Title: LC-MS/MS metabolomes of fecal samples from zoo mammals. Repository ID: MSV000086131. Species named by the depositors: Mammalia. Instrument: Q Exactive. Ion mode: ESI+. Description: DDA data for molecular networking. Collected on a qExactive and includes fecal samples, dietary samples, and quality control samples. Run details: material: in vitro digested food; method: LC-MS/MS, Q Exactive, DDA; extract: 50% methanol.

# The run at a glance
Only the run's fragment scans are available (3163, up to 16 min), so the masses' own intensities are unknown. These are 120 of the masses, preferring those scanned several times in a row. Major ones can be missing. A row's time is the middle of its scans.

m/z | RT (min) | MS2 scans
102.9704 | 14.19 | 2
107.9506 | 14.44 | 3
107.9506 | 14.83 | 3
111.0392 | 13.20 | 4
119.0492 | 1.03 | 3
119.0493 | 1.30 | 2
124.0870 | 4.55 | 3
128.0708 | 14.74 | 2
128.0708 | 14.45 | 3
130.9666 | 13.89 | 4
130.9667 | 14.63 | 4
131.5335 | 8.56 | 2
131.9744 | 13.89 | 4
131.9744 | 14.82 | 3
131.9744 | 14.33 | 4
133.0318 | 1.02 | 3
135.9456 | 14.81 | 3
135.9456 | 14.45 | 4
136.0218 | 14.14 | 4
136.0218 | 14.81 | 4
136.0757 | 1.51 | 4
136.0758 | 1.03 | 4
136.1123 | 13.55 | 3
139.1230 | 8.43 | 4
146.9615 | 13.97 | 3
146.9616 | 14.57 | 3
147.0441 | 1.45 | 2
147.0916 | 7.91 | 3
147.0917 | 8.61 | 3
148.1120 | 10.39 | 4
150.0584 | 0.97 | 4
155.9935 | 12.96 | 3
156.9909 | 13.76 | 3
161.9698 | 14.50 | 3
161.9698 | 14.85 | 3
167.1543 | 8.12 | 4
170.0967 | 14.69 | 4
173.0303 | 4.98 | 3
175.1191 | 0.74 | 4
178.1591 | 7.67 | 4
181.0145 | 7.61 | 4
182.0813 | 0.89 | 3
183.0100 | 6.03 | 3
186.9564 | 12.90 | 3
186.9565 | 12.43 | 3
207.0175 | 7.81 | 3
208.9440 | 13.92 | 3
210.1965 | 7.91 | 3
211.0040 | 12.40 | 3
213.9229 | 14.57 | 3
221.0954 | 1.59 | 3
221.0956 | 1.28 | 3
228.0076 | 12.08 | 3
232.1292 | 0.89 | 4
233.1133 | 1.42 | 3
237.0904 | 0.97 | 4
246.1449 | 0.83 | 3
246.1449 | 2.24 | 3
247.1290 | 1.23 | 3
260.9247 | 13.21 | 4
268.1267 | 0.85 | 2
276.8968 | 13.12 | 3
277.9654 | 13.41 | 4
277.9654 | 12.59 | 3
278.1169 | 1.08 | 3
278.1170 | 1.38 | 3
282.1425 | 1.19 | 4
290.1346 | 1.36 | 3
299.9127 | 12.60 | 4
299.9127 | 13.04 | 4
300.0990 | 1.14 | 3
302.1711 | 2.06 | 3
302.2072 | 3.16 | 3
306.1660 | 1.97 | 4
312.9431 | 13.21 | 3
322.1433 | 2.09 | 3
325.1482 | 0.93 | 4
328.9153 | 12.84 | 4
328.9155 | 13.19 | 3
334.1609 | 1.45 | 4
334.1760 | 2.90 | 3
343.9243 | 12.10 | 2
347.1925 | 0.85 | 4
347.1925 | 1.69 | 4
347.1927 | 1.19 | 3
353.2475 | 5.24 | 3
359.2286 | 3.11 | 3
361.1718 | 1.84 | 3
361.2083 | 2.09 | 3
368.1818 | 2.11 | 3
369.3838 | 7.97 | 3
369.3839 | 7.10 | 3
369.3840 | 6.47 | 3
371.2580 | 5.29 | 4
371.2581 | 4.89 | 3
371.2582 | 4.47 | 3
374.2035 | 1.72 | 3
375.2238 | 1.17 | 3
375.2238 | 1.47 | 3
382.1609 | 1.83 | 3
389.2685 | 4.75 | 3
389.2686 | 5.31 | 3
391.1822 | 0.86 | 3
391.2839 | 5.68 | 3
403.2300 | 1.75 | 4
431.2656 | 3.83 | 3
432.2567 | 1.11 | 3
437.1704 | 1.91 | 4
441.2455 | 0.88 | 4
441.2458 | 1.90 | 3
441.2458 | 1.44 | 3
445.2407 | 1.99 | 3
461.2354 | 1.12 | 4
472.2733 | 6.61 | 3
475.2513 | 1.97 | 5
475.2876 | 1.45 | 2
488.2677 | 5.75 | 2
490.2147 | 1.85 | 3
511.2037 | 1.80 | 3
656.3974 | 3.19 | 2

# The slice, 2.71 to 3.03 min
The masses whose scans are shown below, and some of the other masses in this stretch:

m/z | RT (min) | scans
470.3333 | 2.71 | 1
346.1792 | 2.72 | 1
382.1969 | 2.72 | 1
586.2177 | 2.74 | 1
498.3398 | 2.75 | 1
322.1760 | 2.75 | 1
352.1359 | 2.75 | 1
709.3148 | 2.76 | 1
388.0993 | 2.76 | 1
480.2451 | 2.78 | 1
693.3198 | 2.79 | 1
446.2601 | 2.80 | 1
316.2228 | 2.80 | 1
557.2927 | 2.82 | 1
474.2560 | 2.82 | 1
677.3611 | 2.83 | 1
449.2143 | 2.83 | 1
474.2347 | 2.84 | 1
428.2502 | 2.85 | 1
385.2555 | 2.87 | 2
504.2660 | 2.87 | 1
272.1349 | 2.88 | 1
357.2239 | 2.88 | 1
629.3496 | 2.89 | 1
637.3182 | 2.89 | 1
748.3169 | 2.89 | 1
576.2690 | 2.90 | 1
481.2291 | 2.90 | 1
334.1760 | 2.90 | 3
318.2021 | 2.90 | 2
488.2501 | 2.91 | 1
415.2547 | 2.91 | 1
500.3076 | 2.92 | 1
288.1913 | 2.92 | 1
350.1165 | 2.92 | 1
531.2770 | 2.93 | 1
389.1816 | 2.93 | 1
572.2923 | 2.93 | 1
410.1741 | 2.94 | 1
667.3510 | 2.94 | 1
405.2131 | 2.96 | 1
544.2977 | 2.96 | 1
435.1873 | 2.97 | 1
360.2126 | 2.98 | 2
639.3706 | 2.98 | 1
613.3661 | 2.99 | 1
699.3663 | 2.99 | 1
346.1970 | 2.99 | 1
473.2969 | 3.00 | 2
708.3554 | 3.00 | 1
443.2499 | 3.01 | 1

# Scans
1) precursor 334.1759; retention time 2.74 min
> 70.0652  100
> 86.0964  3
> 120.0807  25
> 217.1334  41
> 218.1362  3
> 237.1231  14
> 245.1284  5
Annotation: Ion formula probably C17H24N3O4+.
Peak assignments: 245.1284 C14H17N2O2+ loss of C3H7NO2 | 237.1231 C12H17N2O3+ loss of C5H7NO | 217.1334 C13H17N2O+ loss of C4H7NO3 | 120.0807 C8H10N+ | 70.0652 C4H8N+

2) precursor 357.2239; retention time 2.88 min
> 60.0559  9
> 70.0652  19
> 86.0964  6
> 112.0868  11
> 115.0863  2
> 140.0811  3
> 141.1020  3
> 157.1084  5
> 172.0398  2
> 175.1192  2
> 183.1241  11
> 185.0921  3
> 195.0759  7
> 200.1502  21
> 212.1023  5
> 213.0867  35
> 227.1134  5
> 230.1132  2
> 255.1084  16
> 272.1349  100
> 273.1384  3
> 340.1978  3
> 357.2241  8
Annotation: Low-mass fragments fit 112.0868 C5H10N3+, 86.0964 C5H12N+, 70.0652 C4H8N+. Possible markers: 70.0652 (proline immonium). Candidate ion formulas, none certain: C15H29N6O4+, score 0.42.

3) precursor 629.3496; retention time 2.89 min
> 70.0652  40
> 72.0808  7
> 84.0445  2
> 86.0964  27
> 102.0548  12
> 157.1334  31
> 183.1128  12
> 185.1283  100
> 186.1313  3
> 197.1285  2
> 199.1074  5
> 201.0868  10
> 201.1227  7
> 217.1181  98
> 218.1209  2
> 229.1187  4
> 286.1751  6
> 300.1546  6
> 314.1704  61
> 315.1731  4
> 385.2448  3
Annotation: Low-mass fragments fit 157.1334 C8H17N2O+, 102.0548 C4H8NO2+, 86.0964 C5H12N+, 72.0808 C4H10N+, 70.0652 C4H8N+. Possible markers: 86.0964 (leucine or isoleucine immonium), 70.0652 (proline immonium). Candidate ion formulas, none certain: C28H49N6O10+, score 0.20.

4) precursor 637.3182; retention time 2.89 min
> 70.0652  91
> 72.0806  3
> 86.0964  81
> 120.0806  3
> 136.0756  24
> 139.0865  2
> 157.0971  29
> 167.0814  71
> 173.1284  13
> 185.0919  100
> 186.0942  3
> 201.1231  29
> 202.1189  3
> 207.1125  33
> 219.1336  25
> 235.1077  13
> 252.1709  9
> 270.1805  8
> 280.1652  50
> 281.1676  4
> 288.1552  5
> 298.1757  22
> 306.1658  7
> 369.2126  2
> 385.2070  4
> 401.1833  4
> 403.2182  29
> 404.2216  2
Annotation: Likely formula C29H44N6O10 ([M+H]+, ion C29H45N6O10+).
Peak assignments: 403.2182 C17H31N4O7+ | 306.1658 C12H24N3O6+ | 298.1757 C14H24N3O4+ | 288.1552 C12H22N3O5+ | 280.1652 C14H22N3O3+ | 270.1805 C13H24N3O3+ | 252.1709 C13H22N3O2+ | 235.1077 C12H15N2O3+ | 219.1336 C9H19N2O4+ | 207.1125 C11H15N2O2+ | 201.1231 C9H17N2O3+ | 185.0919 C8H13N2O3+ | 173.1284 C8H17N2O2+ | 167.0814 C8H11N2O2+ | 157.0971 C7H13N2O2+ | 136.0756 C8H10NO+ | 86.0964 C5H12N+ | 70.0652 C4H8N+

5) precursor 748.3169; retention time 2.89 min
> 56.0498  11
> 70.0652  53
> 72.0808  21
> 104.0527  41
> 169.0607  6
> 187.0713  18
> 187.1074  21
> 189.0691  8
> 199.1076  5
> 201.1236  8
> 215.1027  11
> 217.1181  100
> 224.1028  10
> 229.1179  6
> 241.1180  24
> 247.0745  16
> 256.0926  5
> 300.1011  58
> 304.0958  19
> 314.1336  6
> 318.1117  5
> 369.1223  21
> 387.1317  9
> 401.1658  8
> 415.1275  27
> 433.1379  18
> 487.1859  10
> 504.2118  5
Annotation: Likely formula C30H49N7O13S ([M+H]+, ion C30H50N7O13S+). Likely class: Polypeptides.
Peak assignments: 487.1859 C20H31N4O8S+ | 387.1317 C14H27O10S+ | 256.0926 C10H14N3O5+ | 241.1180 C11H17N2O4+ | 229.1179 C10H17N2O4+ | 224.1028 C10H14N3O3+ | 217.1181 C9H17N2O4+ | 215.1027 C9H15N2O4+ | 201.1236 C9H17N2O3+ | 199.1076 C9H15N2O3+ | 187.1074 C8H15N2O3+ | 187.0713 C7H11N2O4+ | 169.0607 C7H9N2O3+ | 104.0527 C4H10NS+ | 72.0808 C4H10N+ | 70.0652 C4H8N+ | 56.0498 C3H6N+

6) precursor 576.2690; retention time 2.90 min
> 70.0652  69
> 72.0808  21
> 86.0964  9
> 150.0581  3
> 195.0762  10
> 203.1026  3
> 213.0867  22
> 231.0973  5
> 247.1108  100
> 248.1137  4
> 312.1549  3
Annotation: Low-mass fragments fit 86.0964 C5H12N+, 72.0808 C4H10N+, 70.0652 C4H8N+. Possible markers: 70.0652 (proline immonium).

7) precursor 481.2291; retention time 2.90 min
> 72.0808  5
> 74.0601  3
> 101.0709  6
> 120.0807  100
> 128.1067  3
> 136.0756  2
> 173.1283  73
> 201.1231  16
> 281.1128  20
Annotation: Likely formula C22H32N4O8 ([M+H]+, ion C22H33N4O8+).
Ranked candidates for C22H32N4O8 [M+H]+: CC(C)CC(NC(=O)C(N)CO)C(=O)NC(Cc1ccccc1)C(=O)NC(CC(=O)O)C(=O)O (in silico) 0.15 | CCC(C)C(NC(=O)C(N)CO)C(=O)NC(Cc1ccccc1)C(=O)NC(CC(=O)O)C(=O)O (in silico) 0.06 | none of these 0.79
Peak assignments: 281.1128 C13H17N2O5+ | 201.1231 C9H17N2O3+ | 173.1283 C8H17N2O2+ | 120.0807 C8H10N+ | 101.0709 C4H9N2O+ | 72.0808 C4H10N+

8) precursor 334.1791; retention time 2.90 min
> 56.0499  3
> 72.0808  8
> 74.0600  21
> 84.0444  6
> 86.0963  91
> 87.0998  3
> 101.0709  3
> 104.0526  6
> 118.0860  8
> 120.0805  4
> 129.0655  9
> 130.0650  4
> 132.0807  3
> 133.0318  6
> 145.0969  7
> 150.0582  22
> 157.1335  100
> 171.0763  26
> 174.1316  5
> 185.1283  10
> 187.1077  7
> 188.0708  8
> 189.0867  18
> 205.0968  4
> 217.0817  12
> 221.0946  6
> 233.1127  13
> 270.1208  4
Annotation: Likely formula C14H27N3O4S ([M+H]+, ion C14H28N3O4S+).
Peak assignments: 221.0946 C8H17N2O3S+ loss of C6H11NO | 189.0867 C7H13N2O4+ loss of C7H15NS | 187.1077 C8H15N2O3+ loss of C6H13NOS | 185.1283 C9H17N2O2+ loss of C5H11NO2S | 174.1316 C9H20NS+ loss of C5H8N2O4 | 171.0763 C7H11N2O3+ loss of C7H17NOS | 157.1335 C8H17N2O+ loss of C6H11NO3S | 150.0582 C5H12NO2S+ loss of C9H16N2O2 | 145.0969 C6H13N2O2+ loss of C8H15NO2S | 133.0318 C5H9O2S+ | 130.0650 C9H8N+ | 129.0655 C5H9N2O2+ | 118.0860 C5H12NO2+ | 104.0526 C4H10NS+ | 86.0963 C5H12N+ | 84.0444 C4H6NO+ | 74.0600 C3H8NO+ | 72.0808 C4H10N+

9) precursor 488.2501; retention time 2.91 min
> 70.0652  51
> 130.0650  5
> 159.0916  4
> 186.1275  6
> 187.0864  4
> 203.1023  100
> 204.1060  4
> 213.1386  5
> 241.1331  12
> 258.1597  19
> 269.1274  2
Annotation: Ion formula C24H34N5O6+; adduct and structure open. Likely class: Polypeptides.
Peak assignments: 258.1597 C15H20N3O+ | 241.1331 C15H17N2O+ | 213.1386 C14H17N2+ | 203.1023 C8H15N2O4+ | 187.0864 C11H11N2O+ | 186.1275 C13H16N+ | 159.0916 C10H11N2+ | 130.0650 C9H8N+ | 70.0652 C4H8N+

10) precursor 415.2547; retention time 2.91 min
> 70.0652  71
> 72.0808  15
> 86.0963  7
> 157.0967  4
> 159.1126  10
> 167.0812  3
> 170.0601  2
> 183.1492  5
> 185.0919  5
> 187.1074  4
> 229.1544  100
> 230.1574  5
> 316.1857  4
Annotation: Tentatively CCC(C)C(NC(=O)C1CCCN1C(=O)C(NC(=O)C(N)CO)C(C)C)C(=O)O or a related isomer (C19H34N4O6, [M+H]+).
Ranked candidates for C19H34N4O6 [M+H]+: CCC(C)C(NC(=O)C1CCCN1C(=O)C(NC(=O)C(N)CO)C(C)C)C(=O)O 0.18 | CCC(C)C(NC(=O)C1CCCN1C(=O)C(CO)NC(=O)C(N)C(C)C)C(=O)O (in silico) 0.04 | none of these 0.78
Peak assignments: 229.1544 C11H21N2O3+ loss of C8H14N2O3 | 185.0919 C8H13N2O3+ | 183.1492 C10H19N2O+ | 159.1126 C7H15N2O2+ | 86.0963 C5H12N+ | 72.0808 C4H10N+ | 70.0652 C4H8N+

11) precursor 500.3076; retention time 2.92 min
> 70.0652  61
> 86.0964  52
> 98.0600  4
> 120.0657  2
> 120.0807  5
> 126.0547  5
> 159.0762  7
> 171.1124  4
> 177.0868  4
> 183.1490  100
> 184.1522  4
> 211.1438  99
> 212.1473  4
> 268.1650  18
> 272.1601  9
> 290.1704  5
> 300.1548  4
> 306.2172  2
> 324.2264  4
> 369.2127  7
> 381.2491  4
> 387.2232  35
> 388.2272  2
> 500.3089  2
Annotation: Likely formula C23H41N5O7 ([M+H]+, ion C23H42N5O7+). Likely class: Polypeptides.
Peak assignments: 500.3089 precursor | 387.2232 C17H31N4O6+ loss of C6H11NO | 381.2491 C19H33N4O4+ loss of C4H9NO3 | 369.2127 C17H29N4O5+ loss of C6H13NO2 | 300.1548 C13H22N3O5+ | 290.1704 C12H24N3O5+ | 272.1601 C12H22N3O4+ | 268.1650 C13H22N3O3+ | 211.1438 C11H19N2O2+ | 183.1490 C10H19N2O+ | 171.1124 C8H15N2O2+ | 159.0762 C6H11N2O3+ | 126.0547 C6H8NO2+ | 120.0807 C8H10N+ | 86.0964 C5H12N+ | 70.0652 C4H8N+

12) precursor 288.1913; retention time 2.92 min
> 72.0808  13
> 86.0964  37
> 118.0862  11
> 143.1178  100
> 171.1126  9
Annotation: Likely formula C13H25N3O4 ([M+H]+, ion C13H26N3O4+).
Ranked candidates for C13H25N3O4 [M+H]+: Gly-Ile-Val, CCC(C)C(NC(=O)CN)C(=O)NC(C(=O)O)C(C)C 0.23 | Gly-Leu-Val, CC(C)CC(NC(=O)CN)C(=O)NC(C(=O)O)C(C)C 0.07 | none of these 0.70
Peak assignments: 171.1126 C8H15N2O2+ loss of C5H11NO2 | 143.1178 C7H15N2O+ loss of C6H11NO3 | 118.0862 C5H12NO2+ loss of C8H14N2O2 | 86.0964 C5H12N+ | 72.0808 C4H10N+

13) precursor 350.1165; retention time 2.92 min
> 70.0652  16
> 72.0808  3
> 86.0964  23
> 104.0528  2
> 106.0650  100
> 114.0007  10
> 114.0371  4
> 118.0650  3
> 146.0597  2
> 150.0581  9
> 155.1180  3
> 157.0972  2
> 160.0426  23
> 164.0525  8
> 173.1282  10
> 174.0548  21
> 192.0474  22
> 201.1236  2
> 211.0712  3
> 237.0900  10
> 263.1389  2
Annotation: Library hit: Ampicillin; C16H19N3O4S; [M+H]+; CC1(C)SC2C(NC(=O)C(N)c3ccccc3)C(=O)N2C1C(=O)O. Compound class: Lactams.
Peak assignments: 211.0712 C9H11N2O4+ loss of C7H9NS | 192.0474 C10H10NOS+ loss of C6H10N2O3 | 174.0548 C10H8NO2+ loss of C6H12N2O2S | 164.0525 C9H10NS+ loss of C7H10N2O4 | 160.0426 C6H10NO2S+ loss of C10H10N2O2 | 146.0597 C9H8NO+ | 118.0650 C8H8N+ | 114.0371 C5H8NS+ | 114.0007 C4H4NOS+ | 106.0650 C7H8N+ | 70.0652 C4H8N+

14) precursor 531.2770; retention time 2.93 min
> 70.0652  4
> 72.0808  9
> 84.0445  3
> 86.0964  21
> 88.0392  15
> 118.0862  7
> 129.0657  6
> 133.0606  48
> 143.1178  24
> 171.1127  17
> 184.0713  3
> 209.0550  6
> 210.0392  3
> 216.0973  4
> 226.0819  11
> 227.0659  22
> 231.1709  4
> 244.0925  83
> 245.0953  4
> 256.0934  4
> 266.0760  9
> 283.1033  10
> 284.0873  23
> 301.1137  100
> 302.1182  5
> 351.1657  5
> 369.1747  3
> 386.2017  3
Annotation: Likely formula C22H38N6O9 ([M+H]+, ion C22H39N6O9+). Likely class: Carboxylic acids and derivatives.
Peak assignments: 301.1137 C11H17N4O6+ | 284.0873 C11H14N3O6+ | 244.0925 C9H14N3O5+ | 227.0659 C9H11N2O5+ | 226.0819 C9H12N3O4+ | 209.0550 C9H9N2O4+ | 171.1127 C8H15N2O2+ | 143.1178 C7H15N2O+ | 133.0606 C4H9N2O3+ | 129.0657 C5H9N2O2+ | 118.0862 C5H12NO2+ | 88.0392 C3H6NO2+ | 86.0964 C5H12N+ | 72.0808 C4H10N+

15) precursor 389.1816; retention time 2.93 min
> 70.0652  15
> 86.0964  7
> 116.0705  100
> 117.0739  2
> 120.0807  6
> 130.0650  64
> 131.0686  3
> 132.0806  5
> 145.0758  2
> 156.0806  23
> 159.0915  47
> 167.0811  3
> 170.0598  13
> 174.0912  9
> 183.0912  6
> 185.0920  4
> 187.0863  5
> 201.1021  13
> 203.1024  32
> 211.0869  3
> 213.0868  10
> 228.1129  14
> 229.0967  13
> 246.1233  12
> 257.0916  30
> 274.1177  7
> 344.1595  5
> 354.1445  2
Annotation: [M+H]+ of C19H24N4O5; probably NC(Cc1c[nH]c2ccccc12)C(=O)NC(CO)C(=O)N1CCCC1C(=O)O or a near isomer.
Peak assignments: 344.1595 C18H22N3O4+ loss of CH3NO | 274.1177 C14H16N3O3+ loss of C5H9NO2 | 257.0916 C14H13N2O3+ loss of C5H12N2O2 | 246.1233 C13H16N3O2+ loss of C6H9NO3 | 229.0967 C13H13N2O2+ loss of C6H12N2O3 | 228.1129 C13H14N3O+ loss of C6H11NO4 | 213.0868 C9H13N2O4+ loss of C10H12N2O | 203.1024 C8H15N2O4+ loss of C11H10N2O | 201.1021 C12H13N2O+ loss of C7H12N2O4 | 187.0863 C11H11N2O+ | 183.0912 C12H11N2+ | 174.0912 C11H12NO+ | 170.0598 C11H8NO+ | 159.0915 C10H11N2+ | 156.0806 C11H10N+ | 132.0806 C9H10N+ | 130.0650 C9H8N+ | 120.0807 C8H10N+ | 116.0705 C5H10NO2+ | 86.0964 C5H12N+ | 70.0652 C4H8N+

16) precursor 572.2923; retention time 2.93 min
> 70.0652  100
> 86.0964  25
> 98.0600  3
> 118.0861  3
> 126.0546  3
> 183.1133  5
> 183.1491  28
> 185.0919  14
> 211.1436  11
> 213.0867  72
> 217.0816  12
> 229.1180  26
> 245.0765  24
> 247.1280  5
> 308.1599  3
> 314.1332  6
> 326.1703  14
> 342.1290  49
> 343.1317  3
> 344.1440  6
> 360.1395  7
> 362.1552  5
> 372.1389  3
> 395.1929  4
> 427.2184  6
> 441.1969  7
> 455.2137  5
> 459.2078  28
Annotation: Low-mass fragments fit 86.0964 C5H12N+, 70.0652 C4H8N+. Possible markers: 86.0964 (leucine or isoleucine immonium), 70.0652 (proline immonium).

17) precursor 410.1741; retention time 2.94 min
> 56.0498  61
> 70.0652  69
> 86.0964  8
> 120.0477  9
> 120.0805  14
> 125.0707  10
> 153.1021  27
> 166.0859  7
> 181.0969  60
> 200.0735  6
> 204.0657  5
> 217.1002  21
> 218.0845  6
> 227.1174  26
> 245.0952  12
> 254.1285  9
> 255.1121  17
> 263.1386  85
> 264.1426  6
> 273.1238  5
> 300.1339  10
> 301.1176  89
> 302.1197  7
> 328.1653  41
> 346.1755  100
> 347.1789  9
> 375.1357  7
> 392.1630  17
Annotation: Likely formula C19H27N3O5S ([M+H]+, ion C19H28N3O5S+).
Ranked candidates for C19H27N3O5S [M+H]+: CS(=O)CCC(N)C(=O)N1CCCC1C(=O)NC(Cc1ccccc1)C(=O)O (in silico) 0.11 | CS(=O)CCC(NC(=O)C1CCCN1)C(=O)NC(Cc1ccccc1)C(=O)O (in silico) 0.04 | none of these 0.85
Peak assignments: 392.1630 C19H26N3O4S+ loss of H2O | 346.1755 C18H24N3O4+ loss of CH4OS | 328.1653 C18H22N3O3+ | 301.1176 C16H17N2O4+ | 300.1339 C16H18N3O3+ | 273.1238 C15H17N2O3+ loss of C4H11NO2S | 263.1386 C14H19N2O3+ loss of C5H9NO2S | 255.1121 C15H15N2O2+ | 254.1285 C15H16N3O+ | 227.1174 C14H15N2O+ loss of C5H13NO4S | 218.0845 C9H16NO3S+ loss of C10H12N2O2 | 204.0657 C11H10NO3+ | 200.0735 C9H14NO2S+ | 181.0969 C9H13N2O2+ | 166.0859 C9H12NO2+ | 153.1021 C8H13N2O+ | 125.0707 C6H9N2O+ | 120.0805 C8H10N+ | 120.0477 C4H10NOS+ | 86.0964 C5H12N+ | 70.0652 C4H8N+ | 56.0498 C3H6N+

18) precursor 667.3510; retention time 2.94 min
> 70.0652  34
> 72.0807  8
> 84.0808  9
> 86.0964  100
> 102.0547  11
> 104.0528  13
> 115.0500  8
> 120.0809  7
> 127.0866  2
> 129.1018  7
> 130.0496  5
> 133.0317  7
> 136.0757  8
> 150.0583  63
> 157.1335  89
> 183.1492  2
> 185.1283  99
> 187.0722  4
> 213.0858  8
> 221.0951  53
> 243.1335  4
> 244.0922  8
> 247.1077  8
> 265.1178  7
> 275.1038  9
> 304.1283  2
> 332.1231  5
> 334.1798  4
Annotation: Likely formula C14H27N3O4S ([2M+H]+, ion C28H55N6O8S2+). Another ion of the same compound would help confirm this.
Peak assignments: 275.1038 C15H11N6+ | 265.1178 C13H17N2O4+ | 247.1077 C13H15N2O3+ | 244.0922 C9H14N3O5+ | 185.1283 C9H17N2O2+ | 157.1335 C8H17N2O+ | 150.0583 C5H12NO2S+ | 136.0757 C8H10NO+ | 133.0317 C5H9O2S+ | 130.0496 C5H8NO3+ | 129.1018 C6H13N2O+ | 120.0809 C8H10N+ | 115.0500 C4H7N2O2+ | 104.0528 C4H10NS+ | 102.0547 C4H8NO2+ | 86.0964 C5H12N+ | 84.0808 C5H10N+ | 72.0807 C4H10N+ | 70.0652 C4H8N+

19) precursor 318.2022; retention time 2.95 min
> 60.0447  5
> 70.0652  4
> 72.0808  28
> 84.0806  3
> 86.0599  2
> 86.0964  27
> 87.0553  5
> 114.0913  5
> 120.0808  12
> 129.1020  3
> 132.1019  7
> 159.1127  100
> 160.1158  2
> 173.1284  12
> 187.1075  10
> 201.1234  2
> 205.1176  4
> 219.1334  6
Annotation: Likely formula C14H27N3O5 ([M+H]+, ion C14H28N3O5+). Likely class: Carboxylic acids and derivatives.
Ranked candidates for C14H27N3O5 [M+H]+: Ser-Val-Ile, CCC(C)C(NC(=O)C(NC(=O)C(N)CO)C(C)C)C(=O)O 0.20 | Ser-Val-Leu, CC(C)CC(NC(=O)C(NC(=O)C(N)CO)C(C)C)C(=O)O 0.15 | Ser-Leu-Val, CC(C)CC(NC(=O)C(N)CO)C(=O)NC(C(=O)O)C(C)C 0.07 | none of these 0.58
Peak assignments: 219.1334 C9H19N2O4+ loss of C5H9NO | 187.1075 C8H15N2O3+ loss of C6H13NO2 | 173.1284 C8H17N2O2+ loss of C6H11NO3 | 159.1127 C7H15N2O2+ loss of C7H13NO3 | 132.1019 C6H14NO2+ loss of C8H14N2O3 | 120.0808 C8H10N+ | 114.0913 C6H12NO+ | 87.0553 C3H7N2O+ | 86.0964 C5H12N+ | 72.0808 C4H10N+ | 70.0652 C4H8N+ | 60.0447 C2H6NO+

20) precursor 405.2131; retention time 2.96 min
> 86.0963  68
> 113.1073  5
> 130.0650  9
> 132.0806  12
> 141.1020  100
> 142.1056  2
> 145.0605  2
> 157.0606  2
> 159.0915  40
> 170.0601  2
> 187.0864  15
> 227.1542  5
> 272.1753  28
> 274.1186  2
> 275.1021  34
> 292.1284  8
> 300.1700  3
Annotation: Likely formula C20H28N4O5 ([M+H]+, ion C20H29N4O5+). Likely class: Polypeptides.
Ranked candidates for C20H28N4O5 [M+H]+: CC(C)CC(N)C(=O)NC(Cc1c[nH]c2ccccc12)C(=O)NC(CO)C(=O)O 0.08 | CCC(C)C(N)C(=O)NC(Cc1c[nH]c2ccccc12)C(=O)NC(CO)C(=O)O 0.04 | none of these 0.88
Peak assignments: 292.1284 C14H18N3O4+ loss of C6H11NO | 275.1021 C14H15N2O4+ loss of C6H14N2O | 272.1753 C16H22N3O+ loss of C4H7NO4 | 227.1542 C15H19N2+ loss of C5H10N2O5 | 187.0864 C11H11N2O+ | 159.0915 C10H11N2+ | 141.1020 C7H13N2O+ | 132.0806 C9H10N+ | 130.0650 C9H8N+ | 113.1073 C6H13N2+ | 86.0963 C5H12N+

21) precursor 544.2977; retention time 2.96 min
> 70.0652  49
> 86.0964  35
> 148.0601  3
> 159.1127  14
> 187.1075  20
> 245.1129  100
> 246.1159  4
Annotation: Ion formula probably C24H42N5O9+.
Peak assignments: 245.1129 C10H17N2O5+ | 187.1075 C8H15N2O3+ | 159.1127 C7H15N2O2+ | 86.0964 C5H12N+ | 70.0652 C4H8N+

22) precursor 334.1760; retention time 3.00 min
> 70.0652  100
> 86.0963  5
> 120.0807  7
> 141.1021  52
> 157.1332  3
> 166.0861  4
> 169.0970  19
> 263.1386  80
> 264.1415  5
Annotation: [M+H]+ of C17H23N3O4; probably Ala-Pro-Phe, CC(N)C(=O)N1CCCC1C(=O)NC(Cc1ccccc1)C(=O)O or a near isomer. Likely class: Polypeptides.
Peak assignments: 263.1386 C14H19N2O3+ loss of C3H5NO | 169.0970 C8H13N2O2+ loss of C9H11NO2 | 166.0861 C9H12NO2+ loss of C8H12N2O2 | 141.1021 C7H13N2O+ loss of C10H11NO3 | 120.0807 C8H10N+ | 86.0963 C5H12N+ | 70.0652 C4H8N+

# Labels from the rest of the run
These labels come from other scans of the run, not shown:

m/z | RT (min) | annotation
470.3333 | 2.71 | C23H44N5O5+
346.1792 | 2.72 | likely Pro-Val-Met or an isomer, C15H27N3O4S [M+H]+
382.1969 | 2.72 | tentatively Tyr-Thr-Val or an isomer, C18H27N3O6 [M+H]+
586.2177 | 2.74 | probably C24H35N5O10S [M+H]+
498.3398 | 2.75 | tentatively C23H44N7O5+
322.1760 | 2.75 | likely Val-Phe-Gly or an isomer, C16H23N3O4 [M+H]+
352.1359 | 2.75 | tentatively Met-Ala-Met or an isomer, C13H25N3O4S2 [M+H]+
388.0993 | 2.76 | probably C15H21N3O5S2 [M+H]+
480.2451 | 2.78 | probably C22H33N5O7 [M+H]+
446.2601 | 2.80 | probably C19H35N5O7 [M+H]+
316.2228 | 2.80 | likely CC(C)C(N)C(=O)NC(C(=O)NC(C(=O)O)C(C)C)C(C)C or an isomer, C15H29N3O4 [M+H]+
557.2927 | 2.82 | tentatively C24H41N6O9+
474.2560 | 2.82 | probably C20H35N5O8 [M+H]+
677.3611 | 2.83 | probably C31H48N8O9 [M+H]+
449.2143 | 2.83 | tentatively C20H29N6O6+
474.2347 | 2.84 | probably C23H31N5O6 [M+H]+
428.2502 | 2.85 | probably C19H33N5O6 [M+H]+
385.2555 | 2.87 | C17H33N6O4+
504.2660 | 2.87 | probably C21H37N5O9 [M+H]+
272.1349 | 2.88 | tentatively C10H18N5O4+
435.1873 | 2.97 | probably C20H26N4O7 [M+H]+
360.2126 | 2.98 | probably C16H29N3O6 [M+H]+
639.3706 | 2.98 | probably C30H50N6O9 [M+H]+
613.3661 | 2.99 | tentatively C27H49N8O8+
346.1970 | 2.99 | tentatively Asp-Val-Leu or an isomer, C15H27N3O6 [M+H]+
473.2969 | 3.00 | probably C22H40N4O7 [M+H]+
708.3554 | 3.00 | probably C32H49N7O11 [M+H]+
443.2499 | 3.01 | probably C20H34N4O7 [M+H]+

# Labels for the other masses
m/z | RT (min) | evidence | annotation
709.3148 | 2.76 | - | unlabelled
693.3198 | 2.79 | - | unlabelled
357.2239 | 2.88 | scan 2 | unlabelled
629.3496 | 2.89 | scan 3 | unlabelled
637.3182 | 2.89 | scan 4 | probably C29H44N6O10 [M+H]+
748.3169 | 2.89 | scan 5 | probably C30H49N7O13S [M+H]+
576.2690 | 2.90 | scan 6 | unlabelled
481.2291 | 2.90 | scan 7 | probably C22H32N4O8 [M+H]+
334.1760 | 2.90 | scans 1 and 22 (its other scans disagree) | likely Ala-Pro-Phe or an isomer, C17H23N3O4 [M+H]+
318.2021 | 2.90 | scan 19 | probably C14H27N3O5 [M+H]+
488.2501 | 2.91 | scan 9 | C24H34N5O6+
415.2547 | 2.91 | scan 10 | tentatively CCC(C)C(NC(=O)C1CCCN1C(=O)C(NC(=O)C(N)CO)C(C)C)C(=O)O or an isomer, C19H34N4O6 [M+H]+
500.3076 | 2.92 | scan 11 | probably C23H41N5O7 [M+H]+
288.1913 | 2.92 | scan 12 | probably C13H25N3O4 [M+H]+
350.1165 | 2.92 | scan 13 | putatively Ampicillin, C16H19N3O4S [M+H]+
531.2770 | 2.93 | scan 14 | probably C22H38N6O9 [M+H]+
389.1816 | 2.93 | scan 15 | likely NC(Cc1c[nH]c2ccccc12)C(=O)NC(CO)C(=O)N1CCCC1C(=O)O or an isomer, C19H24N4O5 [M+H]+
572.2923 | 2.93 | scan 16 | unlabelled
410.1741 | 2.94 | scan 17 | probably C19H27N3O5S [M+H]+
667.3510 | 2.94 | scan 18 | probably C14H27N3O4S [2M+H]+
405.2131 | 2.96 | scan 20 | probably C20H28N4O5 [M+H]+
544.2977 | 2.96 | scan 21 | tentatively C24H42N5O9+
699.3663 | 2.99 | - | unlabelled